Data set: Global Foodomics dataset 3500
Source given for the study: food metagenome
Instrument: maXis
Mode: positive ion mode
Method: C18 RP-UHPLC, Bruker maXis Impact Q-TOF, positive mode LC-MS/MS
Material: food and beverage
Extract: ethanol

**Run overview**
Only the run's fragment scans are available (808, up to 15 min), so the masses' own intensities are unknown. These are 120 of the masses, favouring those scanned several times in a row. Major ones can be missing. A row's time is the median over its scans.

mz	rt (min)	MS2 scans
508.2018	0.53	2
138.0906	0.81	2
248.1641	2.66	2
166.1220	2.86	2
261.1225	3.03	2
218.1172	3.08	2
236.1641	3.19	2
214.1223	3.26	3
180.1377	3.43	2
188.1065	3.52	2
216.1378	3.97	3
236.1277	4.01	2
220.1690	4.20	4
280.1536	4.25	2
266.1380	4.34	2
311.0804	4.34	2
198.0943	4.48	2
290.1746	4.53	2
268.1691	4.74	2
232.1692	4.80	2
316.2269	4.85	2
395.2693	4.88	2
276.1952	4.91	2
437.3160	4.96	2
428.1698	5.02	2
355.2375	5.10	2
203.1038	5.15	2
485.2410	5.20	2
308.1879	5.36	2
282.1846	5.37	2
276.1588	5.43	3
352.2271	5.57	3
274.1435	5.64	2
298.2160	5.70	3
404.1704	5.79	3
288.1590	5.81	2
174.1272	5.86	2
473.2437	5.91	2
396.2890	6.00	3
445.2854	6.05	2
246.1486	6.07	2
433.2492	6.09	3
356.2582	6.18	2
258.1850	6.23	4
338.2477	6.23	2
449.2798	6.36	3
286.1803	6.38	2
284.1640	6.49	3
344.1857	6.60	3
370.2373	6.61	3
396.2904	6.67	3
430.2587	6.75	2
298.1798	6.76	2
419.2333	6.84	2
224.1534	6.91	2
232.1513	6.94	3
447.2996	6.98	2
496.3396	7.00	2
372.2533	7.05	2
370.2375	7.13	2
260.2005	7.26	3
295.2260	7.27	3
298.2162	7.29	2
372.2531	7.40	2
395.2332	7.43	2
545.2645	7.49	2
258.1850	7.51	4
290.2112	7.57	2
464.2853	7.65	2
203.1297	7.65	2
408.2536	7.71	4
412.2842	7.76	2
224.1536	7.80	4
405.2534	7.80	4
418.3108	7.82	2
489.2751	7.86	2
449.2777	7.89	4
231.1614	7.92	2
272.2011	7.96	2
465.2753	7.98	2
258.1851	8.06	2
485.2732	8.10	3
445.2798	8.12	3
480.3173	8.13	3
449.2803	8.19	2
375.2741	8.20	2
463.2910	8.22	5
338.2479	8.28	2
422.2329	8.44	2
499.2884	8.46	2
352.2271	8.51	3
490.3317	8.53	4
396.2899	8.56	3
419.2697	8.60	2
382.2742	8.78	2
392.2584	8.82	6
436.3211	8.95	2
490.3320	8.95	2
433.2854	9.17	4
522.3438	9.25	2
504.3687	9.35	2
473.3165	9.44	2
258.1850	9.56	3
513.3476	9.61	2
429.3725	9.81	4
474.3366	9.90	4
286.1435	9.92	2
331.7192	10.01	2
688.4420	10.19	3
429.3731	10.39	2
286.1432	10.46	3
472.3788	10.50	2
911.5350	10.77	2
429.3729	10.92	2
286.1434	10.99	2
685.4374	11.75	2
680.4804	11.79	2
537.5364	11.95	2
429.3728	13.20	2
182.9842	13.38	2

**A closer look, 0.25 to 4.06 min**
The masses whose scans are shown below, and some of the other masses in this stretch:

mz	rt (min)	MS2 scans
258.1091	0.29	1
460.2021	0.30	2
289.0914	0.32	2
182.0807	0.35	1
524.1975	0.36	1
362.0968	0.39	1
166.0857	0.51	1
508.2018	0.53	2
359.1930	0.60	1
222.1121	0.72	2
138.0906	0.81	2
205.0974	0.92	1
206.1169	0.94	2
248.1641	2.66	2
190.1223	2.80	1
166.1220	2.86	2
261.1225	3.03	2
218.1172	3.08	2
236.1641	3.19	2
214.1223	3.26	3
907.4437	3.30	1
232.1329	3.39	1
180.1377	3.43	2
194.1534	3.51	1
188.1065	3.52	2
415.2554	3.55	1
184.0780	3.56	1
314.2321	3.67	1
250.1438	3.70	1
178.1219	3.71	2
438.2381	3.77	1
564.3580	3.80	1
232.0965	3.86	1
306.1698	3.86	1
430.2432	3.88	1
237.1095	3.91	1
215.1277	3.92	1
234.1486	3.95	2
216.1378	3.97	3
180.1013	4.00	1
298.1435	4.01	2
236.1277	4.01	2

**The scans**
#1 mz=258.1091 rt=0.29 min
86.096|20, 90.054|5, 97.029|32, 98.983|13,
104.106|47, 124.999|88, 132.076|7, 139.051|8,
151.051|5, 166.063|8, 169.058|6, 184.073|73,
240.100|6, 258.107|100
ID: C8H20NO6P, [M+H]+: Glycero-3-phosphocholine or an isomer (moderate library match). C[N+](C)(C)CCOP(=O)([O-])OCC(O)CO Ambiguous: LPE O-3:0 (CCCOCC(O)COP(=O)(O)OCCN) fits too.
Peak formulas, by exact mass:
- m/z 258.107 precursor
- m/z 184.073 C5H15NO4P+ (C3H6O2 lost)
- m/z 166.063 C5H13NO3P+ (C3H8O3 lost)
- m/z 124.999 C2H6O4P+
- m/z 104.106 C5H14NO+
- m/z 98.983 H4O4P+
- m/z 86.096 C5H12N+

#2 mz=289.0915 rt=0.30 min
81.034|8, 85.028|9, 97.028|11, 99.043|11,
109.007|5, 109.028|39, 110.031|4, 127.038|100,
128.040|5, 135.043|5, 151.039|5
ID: Ion formula C12H17O8+; adduct and structure open. (p = 1.00).
Peak formulas, by exact mass:
- m/z 151.039 C8H7O3+
- m/z 135.043 C8H7O2+
- m/z 127.038 C6H7O3+
- m/z 109.028 C6H5O2+
- m/z 99.043 C5H7O2+
- m/z 97.028 C5H5O2+
- m/z 85.028 C4H5O2+
- m/z 81.034 C5H5O+

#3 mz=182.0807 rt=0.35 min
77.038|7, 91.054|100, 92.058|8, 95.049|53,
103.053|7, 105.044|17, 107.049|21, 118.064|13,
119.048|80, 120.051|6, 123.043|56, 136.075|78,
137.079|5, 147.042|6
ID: Neutral formula C9H11NO3 ([M+H]+); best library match Tyrosine, SMILES NC(Cc1ccc(O)cc1)C(=O)O. No standard was run, so an isomer is possible.
Peak formulas, by exact mass:
- m/z 147.042 C9H7O2+ (H2O + NH3 lost)
- m/z 136.075 C8H10NO+ tyrosine immonium
- m/z 123.043 C7H7O2+ (C2H5NO lost)
- m/z 119.048 C8H7O+ (CH5NO2 lost)
- m/z 118.064 C8H8N+ (CH2O2 + H2O lost)
- m/z 107.049 C7H7O+ hydroxybenzyl
- m/z 103.053 C8H7+ (CH5NO3 lost)
- m/z 95.049 C6H7O+ (*c1ccc(O)cc1)
- m/z 91.054 C7H7+ benzyl/tropylium
- m/z 77.038 C6H5+ phenyl

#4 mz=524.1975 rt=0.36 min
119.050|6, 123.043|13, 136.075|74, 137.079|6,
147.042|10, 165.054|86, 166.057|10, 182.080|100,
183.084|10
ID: Best ion formula, uncertain: C21H34NO14+. Another ion of the same compound would help confirm this. (p = 0.60).
Peak formulas, by exact mass:
- m/z 182.080 C9H12NO3+
- m/z 165.054 C9H9O3+
- m/z 147.042 C9H7O2+
- m/z 136.075 C8H10NO+
- m/z 123.043 C7H7O2+
- m/z 119.050 C8H7O+

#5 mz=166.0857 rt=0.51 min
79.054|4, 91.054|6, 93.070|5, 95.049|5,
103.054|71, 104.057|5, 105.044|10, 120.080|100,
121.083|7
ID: Level 2: Phenylalanine | C9H11NO2 | [M+H]+ | C(N)(Cc1ccccc1)C(=O)O.
Peak formulas, by exact mass:
- m/z 120.080 C8H10N+ phenylalanine immonium
- m/z 103.054 C8H7+ (CH5NO2 lost)
- m/z 95.049 C6H7O+ (C3H5NO lost)
- m/z 93.070 C7H9+ (*Cc1ccccc1)
- m/z 91.054 C7H7+ benzyl/tropylium
- m/z 79.054 C6H7+ (*c1ccccc1)

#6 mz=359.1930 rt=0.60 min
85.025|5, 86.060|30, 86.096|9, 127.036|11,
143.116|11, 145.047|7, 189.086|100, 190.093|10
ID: C15H27N4O6+; most likely C15H26N4O6 as [M+H]+. No structure assigned. (p = 0.98).
Candidates for C15H26N4O6 [M+H]+, with the chance of each:
- 0.10 CC(C)CC(NC(=O)CN)C(=O)N1CC(O)CC1C(=O)NCC(=O)O (in silico)
- 0.04 CCC(C)C(NC(=O)CN)C(=O)N1CC(O)CC1C(=O)NCC(=O)O (in silico)
- 0.86 other
Peak formulas, by exact mass:
- m/z 189.086 C7H13N2O4+
- m/z 143.116 C7H15N2O+
- m/z 86.096 C5H12N+
- m/z 86.060 C4H8NO+

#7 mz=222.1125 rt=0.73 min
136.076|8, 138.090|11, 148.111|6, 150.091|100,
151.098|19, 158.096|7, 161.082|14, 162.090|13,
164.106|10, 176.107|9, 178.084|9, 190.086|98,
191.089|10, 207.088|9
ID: C12H16NO3+; most likely C12H15NO3 as [M+H]+. No structure assigned. (p = 0.85).
Peak formulas, by exact mass:
- m/z 190.086 C11H12NO2+ (CH4O lost)
- m/z 178.084 C10H12NO2+ (C2H4O lost)
- m/z 176.107 C11H14NO+ (CH2O2 lost)
- m/z 164.106 C10H14NO+ (C2H2O2 lost)
- m/z 162.090 C10H12NO+ (C2H4O2 lost)
- m/z 158.096 C11H12N+ (CH2O2 + H2O lost)
- m/z 150.091 C9H12NO+ (C3H4O2 lost)
- m/z 148.111 C10H14N+ (C2H2O3 lost)
- m/z 138.090 C8H12NO+ (C4H4O2 lost)
- m/z 136.076 C8H10NO+ (C4H6O2 lost)

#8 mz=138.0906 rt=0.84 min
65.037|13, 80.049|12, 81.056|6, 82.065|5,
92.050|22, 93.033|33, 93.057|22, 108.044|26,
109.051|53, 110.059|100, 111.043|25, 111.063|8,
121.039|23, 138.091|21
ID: C8H12NO+; most likely C8H11NO as [M+H]+. No structure assigned. (p = 0.92).
Peak formulas, by exact mass:
- m/z 138.091 precursor
- m/z 110.059 C6H8NO+ (C2H4 lost)
- m/z 108.044 C6H6NO+ (C2H6 lost)
- m/z 93.033 C6H5O+ (C2H7N lost)
- m/z 92.050 C6H6N+ (C2H6O lost)
- m/z 82.065 C5H8N+ (C3H4O lost)
- m/z 80.049 C5H6N+ (C3H6O lost)
- m/z 65.037 C5H5+ (C3H7NO lost)

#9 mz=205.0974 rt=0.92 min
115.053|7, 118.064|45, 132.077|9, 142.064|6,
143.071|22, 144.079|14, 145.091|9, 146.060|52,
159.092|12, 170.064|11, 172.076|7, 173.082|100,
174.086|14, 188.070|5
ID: [M+H]+ of C11H12N2O2, probably Tryptophan, NC(Cc1c[nH]c2ccccc12)C(=O)O. (p = 0.86). Class: Indoles and derivatives.
Candidates for C11H12N2O2 [M+H]+, with the chance of each:
- 0.86 Tryptophan, NC(Cc1c[nH]c2ccccc12)C(=O)O
- 0.14 other
Peak formulas, by exact mass:
- m/z 188.070 C11H10NO2+ (NH3 lost)
- m/z 159.092 C10H11N2+ tryptophan immonium
- m/z 146.060 C9H8NO+ (C2H5NO lost)
- m/z 144.079 C10H10N+ (CH3NO2 lost)
- m/z 142.064 C10H8N+ (CH5NO2 lost)
- m/z 118.064 C8H8N+ (*c1c[nH]c2ccccc12)
- m/z 115.053 C9H7+ (C2H6N2O2 lost)

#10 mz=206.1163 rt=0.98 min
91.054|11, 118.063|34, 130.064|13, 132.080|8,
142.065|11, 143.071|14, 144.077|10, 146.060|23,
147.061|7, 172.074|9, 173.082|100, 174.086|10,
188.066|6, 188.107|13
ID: C12H16NO2+; most likely C12H15NO2 as [M+H]+. No structure assigned. (p = 0.88). Class: Indoles and derivatives.
Peak formulas, by exact mass:
- m/z 188.107 C12H14NO+ (H2O lost)
- m/z 172.074 C11H10NO+
- m/z 146.060 C9H8NO+ (C3H8O lost)
- m/z 142.065 C10H8N+
- m/z 132.080 C9H10N+ (C3H6O2 lost)
- m/z 130.064 C9H8N+ (C3H8O2 lost)
- m/z 118.063 C8H8N+ (C4H8O2 lost)
- m/z 91.054 C7H7+

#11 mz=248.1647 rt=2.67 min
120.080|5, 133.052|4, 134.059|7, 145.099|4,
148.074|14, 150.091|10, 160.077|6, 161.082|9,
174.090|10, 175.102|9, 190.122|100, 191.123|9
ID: C15H22NO2+; most likely C15H21NO2 as [M+H]+. No structure assigned. (p = 0.92).
Peak formulas, by exact mass:
- m/z 190.122 C12H16NO+ (C3H6O lost)
- m/z 174.090 C11H12NO+ (C4H10O lost)
- m/z 150.091 C9H12NO+ (C6H10O lost)
- m/z 148.074 C9H10NO+
- m/z 134.059 C8H8NO+
- m/z 120.080 C8H10N+

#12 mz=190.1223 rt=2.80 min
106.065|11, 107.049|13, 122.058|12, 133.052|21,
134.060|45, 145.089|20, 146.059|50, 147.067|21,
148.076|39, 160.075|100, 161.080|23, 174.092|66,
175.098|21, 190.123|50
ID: C12H16NO+; most likely C12H15NO as [M+H]+. No structure assigned. (p = 0.84).
Candidates for C12H15NO [M+H]+, with the chance of each:
- 0.17 2,2,4-trimethyl-1H-quinolin-6-ol, CC1=CC(C)(C)Nc2ccc(O)cc21
- 0.07 2,2,4-trimethyl-1H-quinolin-7-ol, CC1=CC(C)(C)Nc2cc(O)ccc21
- 0.76 other
Peak formulas, by exact mass:
- m/z 190.123 precursor
- m/z 174.092 C11H12NO+ (CH4 lost)
- m/z 160.075 C10H10NO+ (C2H6 lost)
- m/z 148.076 C9H10NO+ (C3H6 lost)
- m/z 146.059 C9H8NO+ (C3H8 lost)
- m/z 134.060 C8H8NO+ (C4H8 lost)
- m/z 122.058 C7H8NO+ (C5H8 lost)
- m/z 107.049 C7H7O+ (C5H9N lost)
- m/z 106.065 C7H8N+ (C5H8O lost)

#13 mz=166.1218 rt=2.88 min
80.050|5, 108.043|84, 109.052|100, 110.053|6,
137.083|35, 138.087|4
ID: Ion formula C10H16NO+; adduct and structure open. (p = 1.00). Class: Phenol ethers.
Peak formulas, by exact mass:
- m/z 108.043 C6H6NO+ (C4H10 lost)
- m/z 80.050 C5H6N+ (C5H10O lost)

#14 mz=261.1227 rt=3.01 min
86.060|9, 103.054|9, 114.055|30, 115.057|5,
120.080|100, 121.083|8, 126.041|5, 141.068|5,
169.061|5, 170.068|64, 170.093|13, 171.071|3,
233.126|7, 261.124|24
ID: C14H16N2O3, [M+H]+: cyclo(Phe-4-Hyp) or an isomer (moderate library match). O=C1NC(Cc2ccccc2)C(=O)N2CC(O)CC12.
Peak formulas, by exact mass:
- m/z 261.124 precursor
- m/z 233.126 C13H17N2O2+ (CO lost)
- m/z 120.080 C8H10N+
- m/z 114.055 C5H8NO2+
- m/z 103.054 C8H7+

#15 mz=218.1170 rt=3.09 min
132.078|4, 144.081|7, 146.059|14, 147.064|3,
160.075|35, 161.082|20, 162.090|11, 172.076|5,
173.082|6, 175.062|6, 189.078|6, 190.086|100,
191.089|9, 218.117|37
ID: C13H16NO2+; most likely C13H15NO2 as [M+H]+. No structure assigned. (p = 0.88).
Candidates for C13H15NO2 [M+H]+, with the chance of each:
- 0.35 6-ethoxy-2,3-dimethyl-1H-quinolin-4-one, CCOc1ccc2[nH]c(C)c(C)c(=O)c2c1
- 0.13 (6-ethoxy-2-methylquinolin-4-yl)methanol, CCOc1ccc2nc(C)cc(CO)c2c1
- 0.04 CCOc1cccc(=O)c2c(C)[nH]c(C)c12
- 0.48 other
Peak formulas, by exact mass:
- m/z 218.117 precursor
- m/z 190.086 C11H12NO2+ (C2H4 lost)
- m/z 172.076 C11H10NO+ (C2H6O lost)
- m/z 162.090 C10H12NO+ (C3H4O lost)
- m/z 160.075 C10H10NO+ (C3H6O lost)
- m/z 146.059 C9H8NO+ (C4H8O lost)
- m/z 144.081 C10H10N+ (C3H6O2 lost)

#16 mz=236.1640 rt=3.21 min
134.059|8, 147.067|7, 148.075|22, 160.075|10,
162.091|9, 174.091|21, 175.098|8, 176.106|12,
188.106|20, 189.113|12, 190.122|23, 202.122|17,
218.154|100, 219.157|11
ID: C14H22NO2+; most likely C14H21NO2 as [M+H]+. No structure assigned. (p = 0.99).
Peak formulas, by exact mass:
- m/z 218.154 C14H20NO+ (H2O lost)
- m/z 190.122 C12H16NO+ (C2H6O lost)
- m/z 188.106 C12H14NO+
- m/z 176.106 C11H14NO+ (C3H8O lost)
- m/z 174.091 C11H12NO+
- m/z 162.091 C10H12NO+ (C4H10O lost)
- m/z 148.075 C9H10NO+ (C5H12O lost)
- m/z 134.059 C8H8NO+

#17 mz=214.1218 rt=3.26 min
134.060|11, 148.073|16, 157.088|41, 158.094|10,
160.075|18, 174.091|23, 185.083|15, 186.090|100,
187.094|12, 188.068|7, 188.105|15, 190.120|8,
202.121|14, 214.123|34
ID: Ion formula C14H16NO+; adduct and structure open. (p = 0.99).
Peak formulas, by exact mass:
- m/z 214.123 precursor
- m/z 188.105 C12H14NO+ (C2H2 lost)
- m/z 186.090 C12H12NO+ (C2H4 lost)
- m/z 174.091 C11H12NO+ (C3H4 lost)
- m/z 160.075 C10H10NO+ (C4H6 lost)
- m/z 134.060 C8H8NO+ (C6H8 lost)

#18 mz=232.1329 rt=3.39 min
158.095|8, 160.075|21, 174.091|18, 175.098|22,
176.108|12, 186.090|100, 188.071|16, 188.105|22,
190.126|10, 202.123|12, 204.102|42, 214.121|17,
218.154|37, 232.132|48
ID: C14H18NO2+; most likely C14H17NO2 as [M+H]+. No structure assigned. (p = 0.86).
Peak formulas, by exact mass:
- m/z 232.132 precursor
- m/z 214.121 C14H16NO+ (H2O lost)
- m/z 204.102 C12H14NO2+ (C2H4 lost)
- m/z 188.105 C12H14NO+ (C2H4O lost)
- m/z 188.071 C11H10NO2+ (C3H8 lost)
- m/z 186.090 C12H12NO+ (C2H6O lost)
- m/z 174.091 C11H12NO+ (C3H6O lost)
- m/z 160.075 C10H10NO+ (C4H8O lost)
- m/z 158.095 C11H12N+ (C3H6O2 lost)

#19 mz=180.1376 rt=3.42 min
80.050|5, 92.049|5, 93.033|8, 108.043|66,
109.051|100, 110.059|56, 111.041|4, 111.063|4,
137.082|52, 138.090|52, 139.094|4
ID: Ion formula C11H18NO+; adduct and structure open. (p = 1.00).
Peak formulas, by exact mass:
- m/z 138.090 C8H12NO+ (C3H6 lost)
- m/z 110.059 C6H8NO+ (C5H10 lost)
- m/z 108.043 C6H6NO+ (C5H12 lost)
- m/z 93.033 C6H5O+ (C5H13N lost)
- m/z 92.049 C6H6N+ (C5H12O lost)
- m/z 80.050 C5H6N+

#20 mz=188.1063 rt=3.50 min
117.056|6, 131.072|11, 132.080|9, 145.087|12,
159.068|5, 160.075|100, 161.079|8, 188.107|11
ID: C12H14NO+; most likely C12H13NO as [M+H]+. No structure assigned. (p = 0.71).
Candidates, with the chance of each:
- 0.17 6-ethoxy-2-methylquinoline, CCOc1ccc2nc(C)ccc2c1 as [M+H]+
- 0.10 CCOc1ccc2c(ccc[n+]2C)c1 as [M]+ (in silico)
- 0.04 6-ethoxy-2-methylisoquinolin-2-ium, CCOc1ccc2c[n+](C)ccc2c1 as [M]+
- 0.69 other
Peak formulas, by exact mass:
- m/z 188.107 precursor
- m/z 160.075 C10H10NO+ (C2H4 lost)
- m/z 132.080 C9H10N+ (C3H4O lost)

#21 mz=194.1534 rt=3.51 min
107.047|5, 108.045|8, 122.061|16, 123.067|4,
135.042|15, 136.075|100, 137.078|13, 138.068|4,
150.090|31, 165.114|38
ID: C12H20NO+; most likely C12H19NO as [M+H]+. No structure assigned. (p = 0.99). Class: Phenol ethers.
Peak formulas, by exact mass:
- m/z 150.090 C9H12NO+ (C3H8 lost)
- m/z 136.075 C8H10NO+ (C4H10 lost)
- m/z 122.061 C7H8NO+ (C5H12 lost)
- m/z 108.045 C6H6NO+ (C6H14 lost)
- m/z 107.047 C7H7O+ (C5H13N lost)

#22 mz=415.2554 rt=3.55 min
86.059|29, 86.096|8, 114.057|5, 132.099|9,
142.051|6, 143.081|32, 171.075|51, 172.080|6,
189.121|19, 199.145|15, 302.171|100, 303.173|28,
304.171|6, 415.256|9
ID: C19H35N4O6+; most likely C19H34N4O6 as [M+H]+. No structure assigned. (p = 0.98).
Peak formulas, by exact mass:
- m/z 415.256 precursor
- m/z 302.171 C13H24N3O5+
- m/z 171.075 C7H11N2O3+
- m/z 143.081 C6H11N2O2+
- m/z 86.096 C5H12N+
- m/z 86.059 C4H8NO+

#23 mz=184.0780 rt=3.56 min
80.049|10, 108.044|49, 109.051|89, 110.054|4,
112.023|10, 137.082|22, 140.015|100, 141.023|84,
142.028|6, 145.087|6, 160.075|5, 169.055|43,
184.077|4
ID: C9H14NOS+; most likely C9H13NOS as [M+H]+. No structure assigned. (p = 0.79).
Peak formulas, by exact mass:
- m/z 184.077 precursor
- m/z 140.015 C6H6NOS+ (C3H8 lost)
- m/z 108.044 C6H6NO+ (C3H8S lost)
- m/z 80.049 C5H6N+

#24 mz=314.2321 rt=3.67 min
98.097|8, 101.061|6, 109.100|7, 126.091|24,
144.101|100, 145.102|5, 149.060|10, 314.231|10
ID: Best ion formula, uncertain: C17H32NO4+. (p = 0.74).
Peak formulas, by exact mass:
- m/z 314.231 precursor
- m/z 149.060 C9H9O2+
- m/z 144.101 C7H14NO2+
- m/z 126.091 C7H12NO+
- m/z 109.100 C8H13+
- m/z 98.097 C6H12N+

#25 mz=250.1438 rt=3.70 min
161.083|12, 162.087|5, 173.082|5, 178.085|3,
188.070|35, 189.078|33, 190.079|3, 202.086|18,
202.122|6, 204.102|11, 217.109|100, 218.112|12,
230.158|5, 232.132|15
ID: Ion formula C14H20NO3+; adduct and structure open. (p = 0.99).
Peak formulas, by exact mass:
- m/z 232.132 C14H18NO2+ (H2O lost)
- m/z 204.102 C12H14NO2+ (C2H6O lost)
- m/z 202.086 C12H12NO2+
- m/z 188.070 C11H10NO2+

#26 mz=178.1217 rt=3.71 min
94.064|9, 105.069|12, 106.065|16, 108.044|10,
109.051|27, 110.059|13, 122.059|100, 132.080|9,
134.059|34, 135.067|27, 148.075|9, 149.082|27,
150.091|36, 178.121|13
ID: C11H16NO+; most likely C11H15NO as [M+H]+. No structure assigned. (p = 0.82).
Peak formulas, by exact mass:
- m/z 178.121 precursor
- m/z 150.091 C9H12NO+ (C2H4 lost)
- m/z 148.075 C9H10NO+ (C2H6 lost)
- m/z 134.059 C8H8NO+ (C3H8 lost)
- m/z 132.080 C9H10N+ (C2H6O lost)
- m/z 122.059 C7H8NO+ (C4H8 lost)
- m/z 110.059 C6H8NO+ (C5H8 lost)
- m/z 108.044 C6H6NO+ (C5H10 lost)
- m/z 106.065 C7H8N+ (C4H8O lost)
- m/z 105.069 C8H9+ (C3H7NO lost)
- m/z 94.064 C6H8N+ (C5H8O lost)

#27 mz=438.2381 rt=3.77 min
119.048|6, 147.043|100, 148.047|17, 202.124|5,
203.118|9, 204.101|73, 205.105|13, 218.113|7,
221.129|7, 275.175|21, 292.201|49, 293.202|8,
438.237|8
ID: [M+H]+ of Dicoumaroyl Spermidine (C25H31N3O4); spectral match. c1cc(C=CC(=O)NCCCCNCCCNC(=O)C=Cc2ccc(O)cc2)ccc1O.
Peak formulas, by exact mass:
- m/z 438.237 precursor
- m/z 292.201 C16H26N3O2+
- m/z 275.175 C16H23N2O2+
- m/z 221.129 C12H17N2O2+ (*NCCCNC(=O)C=Cc1ccc(O)cc1)
- m/z 204.101 C12H14NO2+ (*CCCNC(=O)C=Cc1ccc(O)cc1)
- m/z 203.118 C12H15N2O+
- m/z 147.043 C9H7O2+ coumaroyl acylium
- m/z 119.048 C8H7O+ (*C=Cc1ccc(O)cc1)

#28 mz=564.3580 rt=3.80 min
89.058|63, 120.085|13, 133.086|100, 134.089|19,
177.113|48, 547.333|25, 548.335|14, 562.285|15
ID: Level 3: C24H50O13 | [M+NH4]+ | dodecaethylene glycol or isomer | OCCOCCOCCOCCOCCOCCOCCOCCOCCOCCOCCOCCO.
Peak formulas, by exact mass:
- m/z 547.333 C24H51O13+ (NH3 lost)
- m/z 177.113 C8H17O4+
- m/z 133.086 C6H13O3+
- m/z 89.058 C4H9O2+

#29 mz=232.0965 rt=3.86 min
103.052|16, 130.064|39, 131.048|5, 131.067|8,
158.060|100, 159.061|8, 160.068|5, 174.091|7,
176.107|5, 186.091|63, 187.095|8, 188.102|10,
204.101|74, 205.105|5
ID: C13H14NO3+; most likely C13H13NO3 as [M+H]+. No structure assigned. (p = 0.94).
Peak formulas, by exact mass:
- m/z 204.101 C12H14NO2+ (CO lost)
- m/z 186.091 C12H12NO+ (CH2O2 lost)
- m/z 176.107 C11H14NO+ (C2O2 lost)
- m/z 174.091 C11H12NO+ (C2H2O2 lost)
- m/z 158.060 C10H8NO+ (C3H6O2 lost)
- m/z 131.048 C9H7O+
- m/z 130.064 C9H8N+

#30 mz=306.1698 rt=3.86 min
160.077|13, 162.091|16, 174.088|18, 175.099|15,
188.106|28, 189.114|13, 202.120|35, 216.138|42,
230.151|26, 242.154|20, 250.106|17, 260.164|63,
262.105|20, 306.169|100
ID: C17H24NO4+; most likely C17H23NO4 as [M+H]+. No structure assigned. (p = 0.83).
Peak formulas, by exact mass:
- m/z 306.169 precursor
- m/z 262.105 C14H16NO4+ (C3H8 lost)
- m/z 260.164 C16H22NO2+ (CH2O2 lost)
- m/z 250.106 C13H16NO4+ (C4H8 lost)
- m/z 242.154 C16H20NO+ (CH2O2 + H2O lost)
- m/z 230.151 C15H20NO+ (C2H4O3 lost)
- m/z 216.138 C14H18NO+ (C3H6O3 lost)
- m/z 188.106 C12H14NO+
- m/z 162.091 C10H12NO+

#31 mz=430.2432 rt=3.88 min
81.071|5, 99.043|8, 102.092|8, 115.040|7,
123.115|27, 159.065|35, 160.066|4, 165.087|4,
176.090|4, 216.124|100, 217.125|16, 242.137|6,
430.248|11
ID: [M+H]+ of C21H35NO8, probably COC(=O)CCC(=O)OCCN1C(C)(C)CC(OC(=O)CCC(=O)OC)CC1(C)C. (p = 0.78).
Candidates for C21H35NO8 [M+H]+, with the chance of each:
- 0.78 COC(=O)CCC(=O)OCCN1C(C)(C)CC(OC(=O)CCC(=O)OC)CC1(C)C
- 0.22 other
Peak formulas, by exact mass:
- m/z 242.137 C12H20NO4+
- m/z 216.124 C10H18NO4+
- m/z 176.090 C7H14NO4+
- m/z 159.065 C7H11O4+ (*CCOC(=O)CCC(=O)OC)
- m/z 102.092 C5H12NO+
- m/z 99.043 C5H7O2+
- m/z 81.071 C6H9+

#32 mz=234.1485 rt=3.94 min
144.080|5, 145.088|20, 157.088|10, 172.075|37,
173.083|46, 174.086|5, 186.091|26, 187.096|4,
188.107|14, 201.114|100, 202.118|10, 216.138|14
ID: Ion formula C14H20NO2+; adduct and structure open. (p = 1.00).
Peak formulas, by exact mass:
- m/z 216.138 C14H18NO+ (H2O lost)
- m/z 188.107 C12H14NO+ (C2H6O lost)
- m/z 186.091 C12H12NO+
- m/z 172.075 C11H10NO+
- m/z 144.080 C10H10N+ (C4H10O2 lost)

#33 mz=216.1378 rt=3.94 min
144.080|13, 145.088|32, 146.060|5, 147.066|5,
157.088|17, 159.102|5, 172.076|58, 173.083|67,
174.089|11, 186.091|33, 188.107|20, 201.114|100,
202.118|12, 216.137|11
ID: Ion formula C14H18NO+; adduct and structure open. (p = 0.98).
Peak formulas, by exact mass:
- m/z 216.137 precursor
- m/z 188.107 C12H14NO+ (C2H4 lost)
- m/z 186.091 C12H12NO+ (C2H6 lost)
- m/z 174.089 C11H12NO+ (C3H6 lost)
- m/z 172.076 C11H10NO+ (C3H8 lost)
- m/z 146.060 C9H8NO+ (C5H10 lost)
- m/z 144.080 C10H10N+ (C4H8O lost)

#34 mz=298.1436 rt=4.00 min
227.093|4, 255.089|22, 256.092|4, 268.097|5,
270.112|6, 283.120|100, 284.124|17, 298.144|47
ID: C18H20NO3+; most likely C18H19NO3 as [M+H]+. No structure assigned. (p = 0.88).
Peak formulas, by exact mass:
- m/z 298.144 precursor
- m/z 270.112 C16H16NO3+ (C2H4 lost)
- m/z 268.097 C16H14NO3+ (C2H6 lost)

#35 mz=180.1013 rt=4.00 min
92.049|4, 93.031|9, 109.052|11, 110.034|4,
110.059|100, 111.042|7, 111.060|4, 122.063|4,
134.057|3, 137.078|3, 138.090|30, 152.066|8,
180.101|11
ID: C10H14NO2+; most likely C10H13NO2 as [M+H]+. No structure assigned. (p = 0.92).
Candidates for C10H13NO2 [M+H]+, with the chance of each:
- 0.34 phenacetin, CCOc1ccc(NC(C)=O)cc1
- 0.66 other
Peak formulas, by exact mass:
- m/z 180.101 precursor
- m/z 138.090 C8H12NO+ (C2H2O lost)
- m/z 111.042 C6H7O2+ (C4H7N lost)
- m/z 110.059 C6H8NO+ (C4H6O lost)
- m/z 92.049 C6H6N+ (C4H8O2 lost)

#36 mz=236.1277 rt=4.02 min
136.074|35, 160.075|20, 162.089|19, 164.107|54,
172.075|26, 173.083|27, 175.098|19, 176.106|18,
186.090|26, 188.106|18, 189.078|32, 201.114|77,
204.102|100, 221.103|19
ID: C13H18NO3+; most likely C13H17NO3 as [M+H]+. No structure assigned. (p = 0.82).
Peak formulas, by exact mass:
- m/z 204.102 C12H14NO2+ (CH4O lost)
- m/z 188.106 C12H14NO+ (CH4O2 lost)
- m/z 186.090 C12H12NO+
- m/z 176.106 C11H14NO+ (C2H4O2 lost)
- m/z 172.075 C11H10NO+
- m/z 164.107 C10H14NO+ (C3H4O2 lost)
- m/z 160.075 C10H10NO+ (C3H8O2 lost)
- m/z 136.074 C8H10NO+

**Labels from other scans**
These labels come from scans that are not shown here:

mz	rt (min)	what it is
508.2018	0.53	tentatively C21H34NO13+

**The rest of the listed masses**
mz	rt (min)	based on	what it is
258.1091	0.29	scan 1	tentatively Glycero-3-phosphocholine or an isomer, C8H20NO6P [M+H]+
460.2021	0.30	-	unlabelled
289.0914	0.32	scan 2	C12H17O8+
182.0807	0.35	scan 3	putatively Tyrosine, C9H11NO3 [M+H]+
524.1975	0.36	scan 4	tentatively C21H34NO14+
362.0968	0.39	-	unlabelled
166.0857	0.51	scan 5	putatively Phenylalanine, C9H11NO2 [M+H]+
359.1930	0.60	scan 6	probably C15H26N4O6 [M+H]+
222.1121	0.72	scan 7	probably C12H15NO3 [M+H]+
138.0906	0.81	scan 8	probably C8H11NO [M+H]+
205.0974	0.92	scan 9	likely Tryptophan, C11H12N2O2 [M+H]+
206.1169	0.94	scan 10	probably C12H15NO2 [M+H]+
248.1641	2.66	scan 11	probably C15H21NO2 [M+H]+
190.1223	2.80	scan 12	probably C12H15NO [M+H]+
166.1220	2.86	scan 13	C10H16NO+
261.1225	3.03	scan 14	tentatively cyclo(Phe-4-Hyp) or an isomer, C14H16N2O3 [M+H]+
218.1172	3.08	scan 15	probably C13H15NO2 [M+H]+
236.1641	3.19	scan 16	probably C14H21NO2 [M+H]+
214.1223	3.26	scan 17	C14H16NO+
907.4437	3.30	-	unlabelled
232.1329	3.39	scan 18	probably C14H17NO2 [M+H]+
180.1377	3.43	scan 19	C11H18NO+
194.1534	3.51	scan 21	probably C12H19NO [M+H]+
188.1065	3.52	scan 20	probably C12H13NO [M+H]+
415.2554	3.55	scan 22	probably C19H34N4O6 [M+H]+
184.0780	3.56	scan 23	probably C9H13NOS [M+H]+
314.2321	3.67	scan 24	tentatively C17H32NO4+
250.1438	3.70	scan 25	C14H20NO3+
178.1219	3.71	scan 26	probably C11H15NO [M+H]+
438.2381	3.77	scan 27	putatively Dicoumaroyl Spermidine, C25H31N3O4 [M+H]+
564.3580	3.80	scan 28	tentatively dodecaethylene glycol or an isomer, C24H50O13 [M+NH4]+, usually a lab contaminant
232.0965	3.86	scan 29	probably C13H13NO3 [M+H]+
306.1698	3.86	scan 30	probably C17H23NO4 [M+H]+
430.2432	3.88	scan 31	likely COC(=O)CCC(=O)OCCN1C(C)(C)CC(OC(=O)CCC(=O)OC)CC1(C)C, C21H35NO8 [M+H]+, usually a lab contaminant
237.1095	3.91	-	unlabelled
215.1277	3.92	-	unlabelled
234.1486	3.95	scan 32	C14H20NO2+
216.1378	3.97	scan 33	C14H18NO+
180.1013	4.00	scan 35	probably C10H13NO2 [M+H]+
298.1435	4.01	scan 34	probably C18H19NO3 [M+H]+
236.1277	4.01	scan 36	probably C13H17NO3 [M+H]+